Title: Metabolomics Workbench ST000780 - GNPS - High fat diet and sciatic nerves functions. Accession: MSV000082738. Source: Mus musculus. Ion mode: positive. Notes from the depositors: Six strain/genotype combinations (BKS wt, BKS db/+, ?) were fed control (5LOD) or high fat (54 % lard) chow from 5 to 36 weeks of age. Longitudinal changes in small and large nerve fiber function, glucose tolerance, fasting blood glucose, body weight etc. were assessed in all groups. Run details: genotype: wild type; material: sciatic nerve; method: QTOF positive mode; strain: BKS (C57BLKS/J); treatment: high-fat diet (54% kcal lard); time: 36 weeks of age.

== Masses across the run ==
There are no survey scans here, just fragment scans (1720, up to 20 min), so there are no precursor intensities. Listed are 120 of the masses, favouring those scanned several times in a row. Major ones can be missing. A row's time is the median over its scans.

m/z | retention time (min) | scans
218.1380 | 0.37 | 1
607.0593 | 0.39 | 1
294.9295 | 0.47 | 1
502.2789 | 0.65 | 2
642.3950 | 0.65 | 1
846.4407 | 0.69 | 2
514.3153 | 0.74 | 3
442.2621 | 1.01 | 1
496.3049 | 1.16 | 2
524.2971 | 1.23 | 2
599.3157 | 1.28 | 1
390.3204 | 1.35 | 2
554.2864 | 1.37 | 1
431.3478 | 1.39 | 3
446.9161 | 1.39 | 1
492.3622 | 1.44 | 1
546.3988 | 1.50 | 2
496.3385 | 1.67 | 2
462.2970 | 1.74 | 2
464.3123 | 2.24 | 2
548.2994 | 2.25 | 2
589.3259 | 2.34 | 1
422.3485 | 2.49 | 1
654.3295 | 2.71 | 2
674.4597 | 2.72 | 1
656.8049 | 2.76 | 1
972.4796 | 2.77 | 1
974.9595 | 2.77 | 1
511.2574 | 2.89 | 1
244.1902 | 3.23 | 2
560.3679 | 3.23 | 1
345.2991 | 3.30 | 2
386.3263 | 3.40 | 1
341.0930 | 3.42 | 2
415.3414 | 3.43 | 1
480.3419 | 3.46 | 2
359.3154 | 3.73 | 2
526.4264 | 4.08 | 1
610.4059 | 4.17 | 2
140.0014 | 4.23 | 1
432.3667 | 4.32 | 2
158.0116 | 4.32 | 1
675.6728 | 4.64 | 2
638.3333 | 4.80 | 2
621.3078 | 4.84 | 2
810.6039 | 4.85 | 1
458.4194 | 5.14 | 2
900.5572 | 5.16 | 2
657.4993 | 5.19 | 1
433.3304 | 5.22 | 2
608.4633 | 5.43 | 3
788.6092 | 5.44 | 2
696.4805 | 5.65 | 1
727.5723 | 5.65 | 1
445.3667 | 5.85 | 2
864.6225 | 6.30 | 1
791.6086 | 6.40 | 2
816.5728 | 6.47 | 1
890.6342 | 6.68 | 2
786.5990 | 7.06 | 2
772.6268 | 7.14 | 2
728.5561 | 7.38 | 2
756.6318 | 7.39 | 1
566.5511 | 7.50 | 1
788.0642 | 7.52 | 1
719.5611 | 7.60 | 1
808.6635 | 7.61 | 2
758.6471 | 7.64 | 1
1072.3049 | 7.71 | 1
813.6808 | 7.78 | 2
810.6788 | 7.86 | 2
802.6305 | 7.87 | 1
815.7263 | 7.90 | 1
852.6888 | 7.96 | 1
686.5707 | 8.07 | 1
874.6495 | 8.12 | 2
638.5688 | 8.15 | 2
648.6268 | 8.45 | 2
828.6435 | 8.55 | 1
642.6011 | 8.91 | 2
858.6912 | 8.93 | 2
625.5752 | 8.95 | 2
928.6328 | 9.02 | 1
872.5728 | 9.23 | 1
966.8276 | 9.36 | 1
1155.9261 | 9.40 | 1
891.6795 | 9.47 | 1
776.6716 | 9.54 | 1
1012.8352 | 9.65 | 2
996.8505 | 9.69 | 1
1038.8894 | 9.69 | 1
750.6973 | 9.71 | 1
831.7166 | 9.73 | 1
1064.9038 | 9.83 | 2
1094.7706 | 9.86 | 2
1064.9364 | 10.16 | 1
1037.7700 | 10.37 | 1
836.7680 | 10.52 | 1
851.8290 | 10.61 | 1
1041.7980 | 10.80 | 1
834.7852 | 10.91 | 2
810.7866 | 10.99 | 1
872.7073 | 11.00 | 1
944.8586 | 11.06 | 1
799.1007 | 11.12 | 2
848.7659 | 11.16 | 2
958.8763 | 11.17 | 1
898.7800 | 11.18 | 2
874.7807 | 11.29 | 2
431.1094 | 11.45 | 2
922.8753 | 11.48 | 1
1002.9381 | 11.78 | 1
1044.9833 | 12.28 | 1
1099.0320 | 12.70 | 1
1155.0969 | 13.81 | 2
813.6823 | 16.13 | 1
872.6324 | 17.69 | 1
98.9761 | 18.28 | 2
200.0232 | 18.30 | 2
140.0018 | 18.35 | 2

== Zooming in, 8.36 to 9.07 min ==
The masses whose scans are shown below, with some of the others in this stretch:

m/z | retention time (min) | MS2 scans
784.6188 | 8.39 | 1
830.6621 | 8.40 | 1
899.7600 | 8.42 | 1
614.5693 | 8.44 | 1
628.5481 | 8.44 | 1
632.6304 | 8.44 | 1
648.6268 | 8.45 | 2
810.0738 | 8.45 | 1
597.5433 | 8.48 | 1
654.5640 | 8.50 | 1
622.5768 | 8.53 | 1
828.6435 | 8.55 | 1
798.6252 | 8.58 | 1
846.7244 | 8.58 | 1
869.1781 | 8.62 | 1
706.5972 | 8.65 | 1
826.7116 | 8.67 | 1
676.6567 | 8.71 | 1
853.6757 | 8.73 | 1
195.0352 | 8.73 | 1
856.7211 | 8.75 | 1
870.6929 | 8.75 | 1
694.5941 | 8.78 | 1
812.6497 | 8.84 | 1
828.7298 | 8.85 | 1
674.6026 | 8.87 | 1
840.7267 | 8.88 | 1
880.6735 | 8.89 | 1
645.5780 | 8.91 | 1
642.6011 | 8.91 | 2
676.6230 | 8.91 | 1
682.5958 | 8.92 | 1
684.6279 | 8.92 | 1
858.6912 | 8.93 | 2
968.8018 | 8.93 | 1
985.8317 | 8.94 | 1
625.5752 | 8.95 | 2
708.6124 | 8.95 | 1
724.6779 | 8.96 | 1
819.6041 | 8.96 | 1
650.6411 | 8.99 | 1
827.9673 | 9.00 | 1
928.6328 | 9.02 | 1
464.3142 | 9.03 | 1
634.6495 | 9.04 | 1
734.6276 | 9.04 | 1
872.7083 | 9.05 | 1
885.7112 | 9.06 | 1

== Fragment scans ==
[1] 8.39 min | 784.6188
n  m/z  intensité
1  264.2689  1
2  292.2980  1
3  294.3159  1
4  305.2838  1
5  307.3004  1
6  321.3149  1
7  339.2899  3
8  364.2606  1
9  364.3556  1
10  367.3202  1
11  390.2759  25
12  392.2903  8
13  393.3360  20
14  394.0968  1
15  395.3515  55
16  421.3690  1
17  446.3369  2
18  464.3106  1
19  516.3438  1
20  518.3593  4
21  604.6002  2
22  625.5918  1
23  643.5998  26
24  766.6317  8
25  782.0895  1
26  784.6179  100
Ion C45H87NO7P+, likely [M+H]+ of C45H86NO7P; structure open. Likely class: Glycerophospholipids.
Assigned peaks: 339.2899 C21H39O3+; 390.2759 C20H41NO4P+; 393.3360 C25H45O3+; 395.3515 C25H47O3+; 518.3593 C27H53NO6P+; 784.6179 C45H87NO7P+ precursor

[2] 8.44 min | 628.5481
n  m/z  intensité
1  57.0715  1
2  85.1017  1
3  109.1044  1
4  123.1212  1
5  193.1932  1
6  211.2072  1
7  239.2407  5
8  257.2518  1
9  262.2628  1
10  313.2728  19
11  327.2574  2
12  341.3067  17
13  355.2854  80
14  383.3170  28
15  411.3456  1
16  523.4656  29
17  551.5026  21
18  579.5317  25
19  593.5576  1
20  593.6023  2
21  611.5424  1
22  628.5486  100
Ion C37H74NO6+, likely [M+NH4]+ of C37H70O6; structure open. Likely class: Glycerolipids.
Assigned peaks: 313.2728 C19H37O3+; 341.3067 C21H41O3+; 355.2854 C21H39O4+; 383.3170 C23H43O4+; 551.5026 C35H67O4+ loss of C2H7NO2; 628.5486 C37H74NO6+ precursor

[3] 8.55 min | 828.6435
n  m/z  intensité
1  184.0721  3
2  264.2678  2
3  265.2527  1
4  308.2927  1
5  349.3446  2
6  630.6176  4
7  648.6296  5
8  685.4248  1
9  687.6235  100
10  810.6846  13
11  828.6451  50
Ion formula C47H91NO8P+; adduct and structure open. Likely class: Glycerophospholipids.
Assigned peaks: 648.6296 C42H82NO3+; 828.6451 C47H91NO8P+ precursor

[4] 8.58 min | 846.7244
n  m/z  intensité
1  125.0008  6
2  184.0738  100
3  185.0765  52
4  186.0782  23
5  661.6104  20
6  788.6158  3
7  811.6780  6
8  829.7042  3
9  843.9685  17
Level 3: PC O-41:0 | C49H100NO7P | [M+H]+.
Assigned peaks: 125.0008 C2H6O4P+; 184.0738 C5H15NO4P+

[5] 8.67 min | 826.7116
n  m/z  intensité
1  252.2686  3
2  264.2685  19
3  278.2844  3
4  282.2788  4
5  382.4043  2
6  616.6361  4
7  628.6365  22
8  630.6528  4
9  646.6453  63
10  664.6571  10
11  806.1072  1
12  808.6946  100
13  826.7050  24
Ion formula C49H96NO8+; adduct and structure open.

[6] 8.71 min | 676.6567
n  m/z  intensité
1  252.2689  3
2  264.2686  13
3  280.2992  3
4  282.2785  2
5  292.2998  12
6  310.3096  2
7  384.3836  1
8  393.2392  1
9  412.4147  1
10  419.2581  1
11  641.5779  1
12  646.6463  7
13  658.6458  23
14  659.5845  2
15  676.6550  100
Fragments are those of a ceramide. Mass fits Cer 44:2;O2, C44H85NO3, as [M+H]+. Only the total of carbons and double bonds is known.
Assigned peaks: 252.2689 C17H34N+; 264.2686 C18H34N+; 280.2992 C19H38N+; 282.2785 C18H36NO+; 292.2998 C20H38N+; 310.3096 C20H40NO+; 676.6550 C44H86NO3+ precursor

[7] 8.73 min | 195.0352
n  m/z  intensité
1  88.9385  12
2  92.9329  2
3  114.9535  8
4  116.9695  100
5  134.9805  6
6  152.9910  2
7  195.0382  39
Reads as inorganic or metal-containing ion.

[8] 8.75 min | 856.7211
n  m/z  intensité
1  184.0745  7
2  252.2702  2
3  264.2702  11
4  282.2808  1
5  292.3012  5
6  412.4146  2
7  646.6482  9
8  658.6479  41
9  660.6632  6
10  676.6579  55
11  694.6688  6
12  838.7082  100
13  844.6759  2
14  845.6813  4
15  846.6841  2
Ion formula C50H98NO9+; adduct and structure open. Likely class: Sphingolipids.
Assigned peaks: 264.2702 C18H34N+; 292.3012 C20H38N+; 646.6482 C43H84NO2+; 658.6479 C44H84NO2+; 660.6632 C44H86NO2+; 676.6579 C44H86NO3+; 694.6688 C44H88NO4+

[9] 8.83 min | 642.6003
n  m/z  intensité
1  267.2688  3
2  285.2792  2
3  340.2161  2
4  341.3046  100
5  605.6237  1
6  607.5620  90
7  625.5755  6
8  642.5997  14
Fragments are those of a diacylglycerol. Mass fits DG 18:0_18:0, C39H76O5, as [M+NH4]+. The spectrum gives chain length, not branching or attachment site.
Assigned peaks: 341.3046 C21H41O3+; 625.5755 C39H77O5+ loss of NH3; 642.5997 C39H80NO5+ precursor

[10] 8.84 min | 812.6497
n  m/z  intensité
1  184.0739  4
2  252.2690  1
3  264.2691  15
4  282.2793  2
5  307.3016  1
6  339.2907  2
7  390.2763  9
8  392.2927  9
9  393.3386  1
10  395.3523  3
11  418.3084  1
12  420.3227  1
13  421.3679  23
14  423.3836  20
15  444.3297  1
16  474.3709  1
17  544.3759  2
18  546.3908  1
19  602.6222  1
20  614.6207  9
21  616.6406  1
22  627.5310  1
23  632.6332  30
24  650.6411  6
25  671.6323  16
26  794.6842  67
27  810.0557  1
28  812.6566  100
Ion formula C47H91NO7P+; adduct and structure open. Likely class: Glycerophospholipids.
Assigned peaks: 184.0739 C5H15NO4P+; 264.2691 C18H34N+; 390.2763 C20H41NO4P+; 392.2927 C20H43NO4P+; 421.3679 C27H49O3+; 423.3836 C27H51O3+; 632.6332 C42H82NO2+; 671.6323 C45H83O3+; 812.6566 C47H91NO7P+ precursor

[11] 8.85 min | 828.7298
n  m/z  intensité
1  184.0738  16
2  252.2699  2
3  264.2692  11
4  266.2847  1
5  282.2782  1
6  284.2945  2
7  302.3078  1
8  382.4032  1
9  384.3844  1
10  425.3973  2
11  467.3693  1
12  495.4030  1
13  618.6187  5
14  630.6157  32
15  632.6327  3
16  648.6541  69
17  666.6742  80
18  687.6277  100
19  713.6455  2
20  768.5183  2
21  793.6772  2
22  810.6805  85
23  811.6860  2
Ion formula C49H98NO8+; adduct and structure open.

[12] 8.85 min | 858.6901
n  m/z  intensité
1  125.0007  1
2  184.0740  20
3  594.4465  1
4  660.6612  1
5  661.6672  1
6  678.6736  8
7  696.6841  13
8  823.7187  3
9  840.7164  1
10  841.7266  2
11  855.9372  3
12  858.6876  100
Lipid: PC 41:1 (C49H96NO8P, [M+H]+).
Assigned peaks: 125.0007 C2H6O4P+; 184.0740 C5H15NO4P+; 661.6672 C48H85+; 858.6876 C49H97NO8P+ precursor

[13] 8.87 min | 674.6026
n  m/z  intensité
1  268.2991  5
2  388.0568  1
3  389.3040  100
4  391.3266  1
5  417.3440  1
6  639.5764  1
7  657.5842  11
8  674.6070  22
Ion C43H80NO4+, likely [M+NH4]+ of C43H76O4; structure open. Likely class: Glycerolipids.
Assigned peaks: 268.2991 C18H38N+; 389.3040 C25H41O3+; 657.5842 C43H77O4+ loss of NH3; 674.6070 C43H80NO4+ precursor

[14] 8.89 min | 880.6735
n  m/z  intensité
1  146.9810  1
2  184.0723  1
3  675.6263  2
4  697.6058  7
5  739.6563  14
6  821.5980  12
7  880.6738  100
Elutes with scan 12, and together they fit one molecule, C49H96NO8P, as [M+H]+ there and [M+Na]+ here. Likely the lipid PC 41:1 (C49H96NO8P, [M+Na]+). This ion alone may not settle the call.
Assigned peaks: 739.6563 C47H88NaO4+; 880.6738 C49H96NNaO8P+ precursor

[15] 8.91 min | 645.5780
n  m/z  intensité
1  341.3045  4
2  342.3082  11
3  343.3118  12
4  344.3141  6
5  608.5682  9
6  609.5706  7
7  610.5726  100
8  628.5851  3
Best ion formula, uncertain: C42H77O4+.
Structure candidates for C42H76O4 [M+H]+, most likely first: CC(C)C1CCC(CC(O)CCC2CC(C(C)C)C3CC4(C)CC5(C)CC(C)C(C(C)O)C(O)C5(C)C(C)C4C(O)C3C2C)CC1, p=0.09; CCCCCCCCCCCCCCCCCCOC(=O)CCC(C)C1CCC2C3C(O)CC4CC(O)CCC4(C)C3CCC12C, p=0.04; something else, p=0.87
Assigned peaks: 341.3045 C21H41O3+; 610.5726 C42H74O2+•

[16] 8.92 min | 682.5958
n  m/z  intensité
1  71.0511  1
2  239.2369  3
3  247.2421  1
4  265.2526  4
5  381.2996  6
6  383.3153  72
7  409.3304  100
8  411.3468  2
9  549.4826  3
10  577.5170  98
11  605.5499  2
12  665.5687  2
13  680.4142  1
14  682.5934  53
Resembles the [M+NH4]+ spectrum of DG 34:1 (m/z 612.5562); the precursor differs by +C4H6O. (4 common, 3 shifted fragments) Likely C41H76O6, observed as [M+NH4]+. The link is tentative.
Assigned peaks: 239.2369 C16H31O+; 247.2421 C18H31+; 265.2526 C18H33O+; 383.3153 C23H43O4+; 409.3304 C25H45O4+; 577.5170 C37H69O4+; 682.5934 C41H80NO6+ precursor

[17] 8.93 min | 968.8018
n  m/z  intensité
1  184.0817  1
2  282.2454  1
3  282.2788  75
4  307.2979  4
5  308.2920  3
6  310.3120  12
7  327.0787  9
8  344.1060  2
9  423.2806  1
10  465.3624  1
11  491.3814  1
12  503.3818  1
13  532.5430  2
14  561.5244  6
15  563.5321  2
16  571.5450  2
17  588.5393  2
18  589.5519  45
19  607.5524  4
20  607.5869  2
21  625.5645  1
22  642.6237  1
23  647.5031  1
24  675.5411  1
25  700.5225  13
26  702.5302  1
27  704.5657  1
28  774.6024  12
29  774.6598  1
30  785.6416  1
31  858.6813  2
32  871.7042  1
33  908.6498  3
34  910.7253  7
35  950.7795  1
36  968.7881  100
Best ion formula, uncertain: C57H111NO8P+.
Structure candidates for C57H110NO8P [M+H]+, most likely first: CCCCCCCCC=CCCCCCCCC(=O)OC(COC=CCCCCCCCCCCCCCCCC)COP(=O)(O)OCCNC(=O)CCCCCCCCCCCCCCC, p=0.47; something else, p=0.53
Assigned peaks: 282.2788 C18H36NO+; 310.3120 C20H40NO+; 561.5244 C37H69O3+; 774.6024 C43H85NO8P+; 910.7253 C53H101NO8P+ loss of C4H10

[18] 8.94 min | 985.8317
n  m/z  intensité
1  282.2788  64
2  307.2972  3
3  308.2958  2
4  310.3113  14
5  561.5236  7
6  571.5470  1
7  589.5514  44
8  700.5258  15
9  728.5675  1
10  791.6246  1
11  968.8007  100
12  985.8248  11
Best ion formula, uncertain: C57H114N2O8P+. This ion alone may not settle the call.
Assigned peaks: 282.2788 C18H36NO+; 310.3113 C20H40NO+; 700.5258 C39H75NO7P+; 968.8007 C57H111NO8P+ loss of NH3; 985.8248 C57H114N2O8P+ precursor

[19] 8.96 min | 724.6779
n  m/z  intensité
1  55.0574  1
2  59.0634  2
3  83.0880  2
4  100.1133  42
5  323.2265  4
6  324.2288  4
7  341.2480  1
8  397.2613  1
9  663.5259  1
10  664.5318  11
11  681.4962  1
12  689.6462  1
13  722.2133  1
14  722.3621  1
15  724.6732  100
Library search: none. Tentative formulas, best first: C45H90NO5+, score 0.56. Fragments with one fitting formula: 100.1133 C6H14N+.

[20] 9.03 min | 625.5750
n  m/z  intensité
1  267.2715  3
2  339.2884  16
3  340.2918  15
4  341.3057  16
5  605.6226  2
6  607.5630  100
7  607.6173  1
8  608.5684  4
This mass peaks at the same time as that of scan 9, and the two masses fit one molecule, C39H76O5, as [M+NH4]+ there and [M+H]+ here. That would make the ion C39H77O5+.

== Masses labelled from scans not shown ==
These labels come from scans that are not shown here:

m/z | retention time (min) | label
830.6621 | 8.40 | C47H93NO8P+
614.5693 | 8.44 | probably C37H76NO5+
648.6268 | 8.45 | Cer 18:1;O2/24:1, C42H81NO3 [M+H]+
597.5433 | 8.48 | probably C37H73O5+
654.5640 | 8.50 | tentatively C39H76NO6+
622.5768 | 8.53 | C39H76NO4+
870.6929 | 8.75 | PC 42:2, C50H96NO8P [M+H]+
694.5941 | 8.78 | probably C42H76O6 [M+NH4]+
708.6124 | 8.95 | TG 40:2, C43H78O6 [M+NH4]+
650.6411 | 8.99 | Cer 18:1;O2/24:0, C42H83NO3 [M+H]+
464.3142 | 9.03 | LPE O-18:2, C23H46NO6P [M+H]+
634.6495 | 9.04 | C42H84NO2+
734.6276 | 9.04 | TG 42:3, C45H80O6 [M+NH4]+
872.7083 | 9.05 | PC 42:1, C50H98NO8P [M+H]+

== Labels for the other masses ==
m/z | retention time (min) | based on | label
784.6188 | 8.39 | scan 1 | probably C45H86NO7P [M+H]+
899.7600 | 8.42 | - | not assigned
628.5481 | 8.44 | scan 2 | probably C37H70O6 [M+NH4]+
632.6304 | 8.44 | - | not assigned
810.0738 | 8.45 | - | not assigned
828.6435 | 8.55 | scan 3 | C47H91NO8P+
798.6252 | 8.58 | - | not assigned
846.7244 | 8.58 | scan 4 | PC O-41:0, C49H100NO7P [M+H]+
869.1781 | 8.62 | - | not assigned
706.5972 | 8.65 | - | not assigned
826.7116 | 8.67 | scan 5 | probably C49H96NO8+
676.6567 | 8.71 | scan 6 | Cer 44:2;O2, C44H85NO3 [M+H]+
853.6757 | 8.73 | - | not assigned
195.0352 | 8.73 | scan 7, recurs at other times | probably an inorganic or metal-containing ion (perhaps background, or a peak's tail)
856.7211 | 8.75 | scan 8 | C50H98NO9+
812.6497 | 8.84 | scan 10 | C47H91NO7P+
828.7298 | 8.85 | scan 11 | probably C49H98NO8+
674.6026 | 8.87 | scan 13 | probably C43H76O4 [M+NH4]+
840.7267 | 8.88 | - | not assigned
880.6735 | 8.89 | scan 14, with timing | probably [M+Na]+ of the molecule that gives 858.6912 (PC 41:1)
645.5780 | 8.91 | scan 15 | tentatively C42H77O4+
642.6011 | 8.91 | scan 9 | DG 18:0_18:0, C39H76O5 [M+NH4]+
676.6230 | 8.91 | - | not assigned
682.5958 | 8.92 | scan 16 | probably C41H76O6 [M+NH4]+
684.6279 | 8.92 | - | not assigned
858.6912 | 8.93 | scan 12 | PC 41:1, C49H96NO8P [M+H]+
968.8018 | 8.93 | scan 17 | tentatively C57H111NO8P+
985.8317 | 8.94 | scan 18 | tentatively C57H114N2O8P+
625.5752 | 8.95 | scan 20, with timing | probably [M+H]+ of the molecule that gives 642.6011 (DG 18:0_18:0)
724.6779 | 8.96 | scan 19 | not assigned
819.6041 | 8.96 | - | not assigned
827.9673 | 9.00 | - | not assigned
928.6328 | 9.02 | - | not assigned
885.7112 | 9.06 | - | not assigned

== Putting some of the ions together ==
- At 8.91 min, 2 masses probably come from one molecule, DG 18:0_18:0 (C39H76O5): 642.6011 [M+NH4]+ and 625.5752 [M+H]+.
- At 8.93 min, 2 masses probably come from one molecule, PC 41:1 (C49H96NO8P): 858.6912 [M+H]+ and 880.6735 [M+Na]+.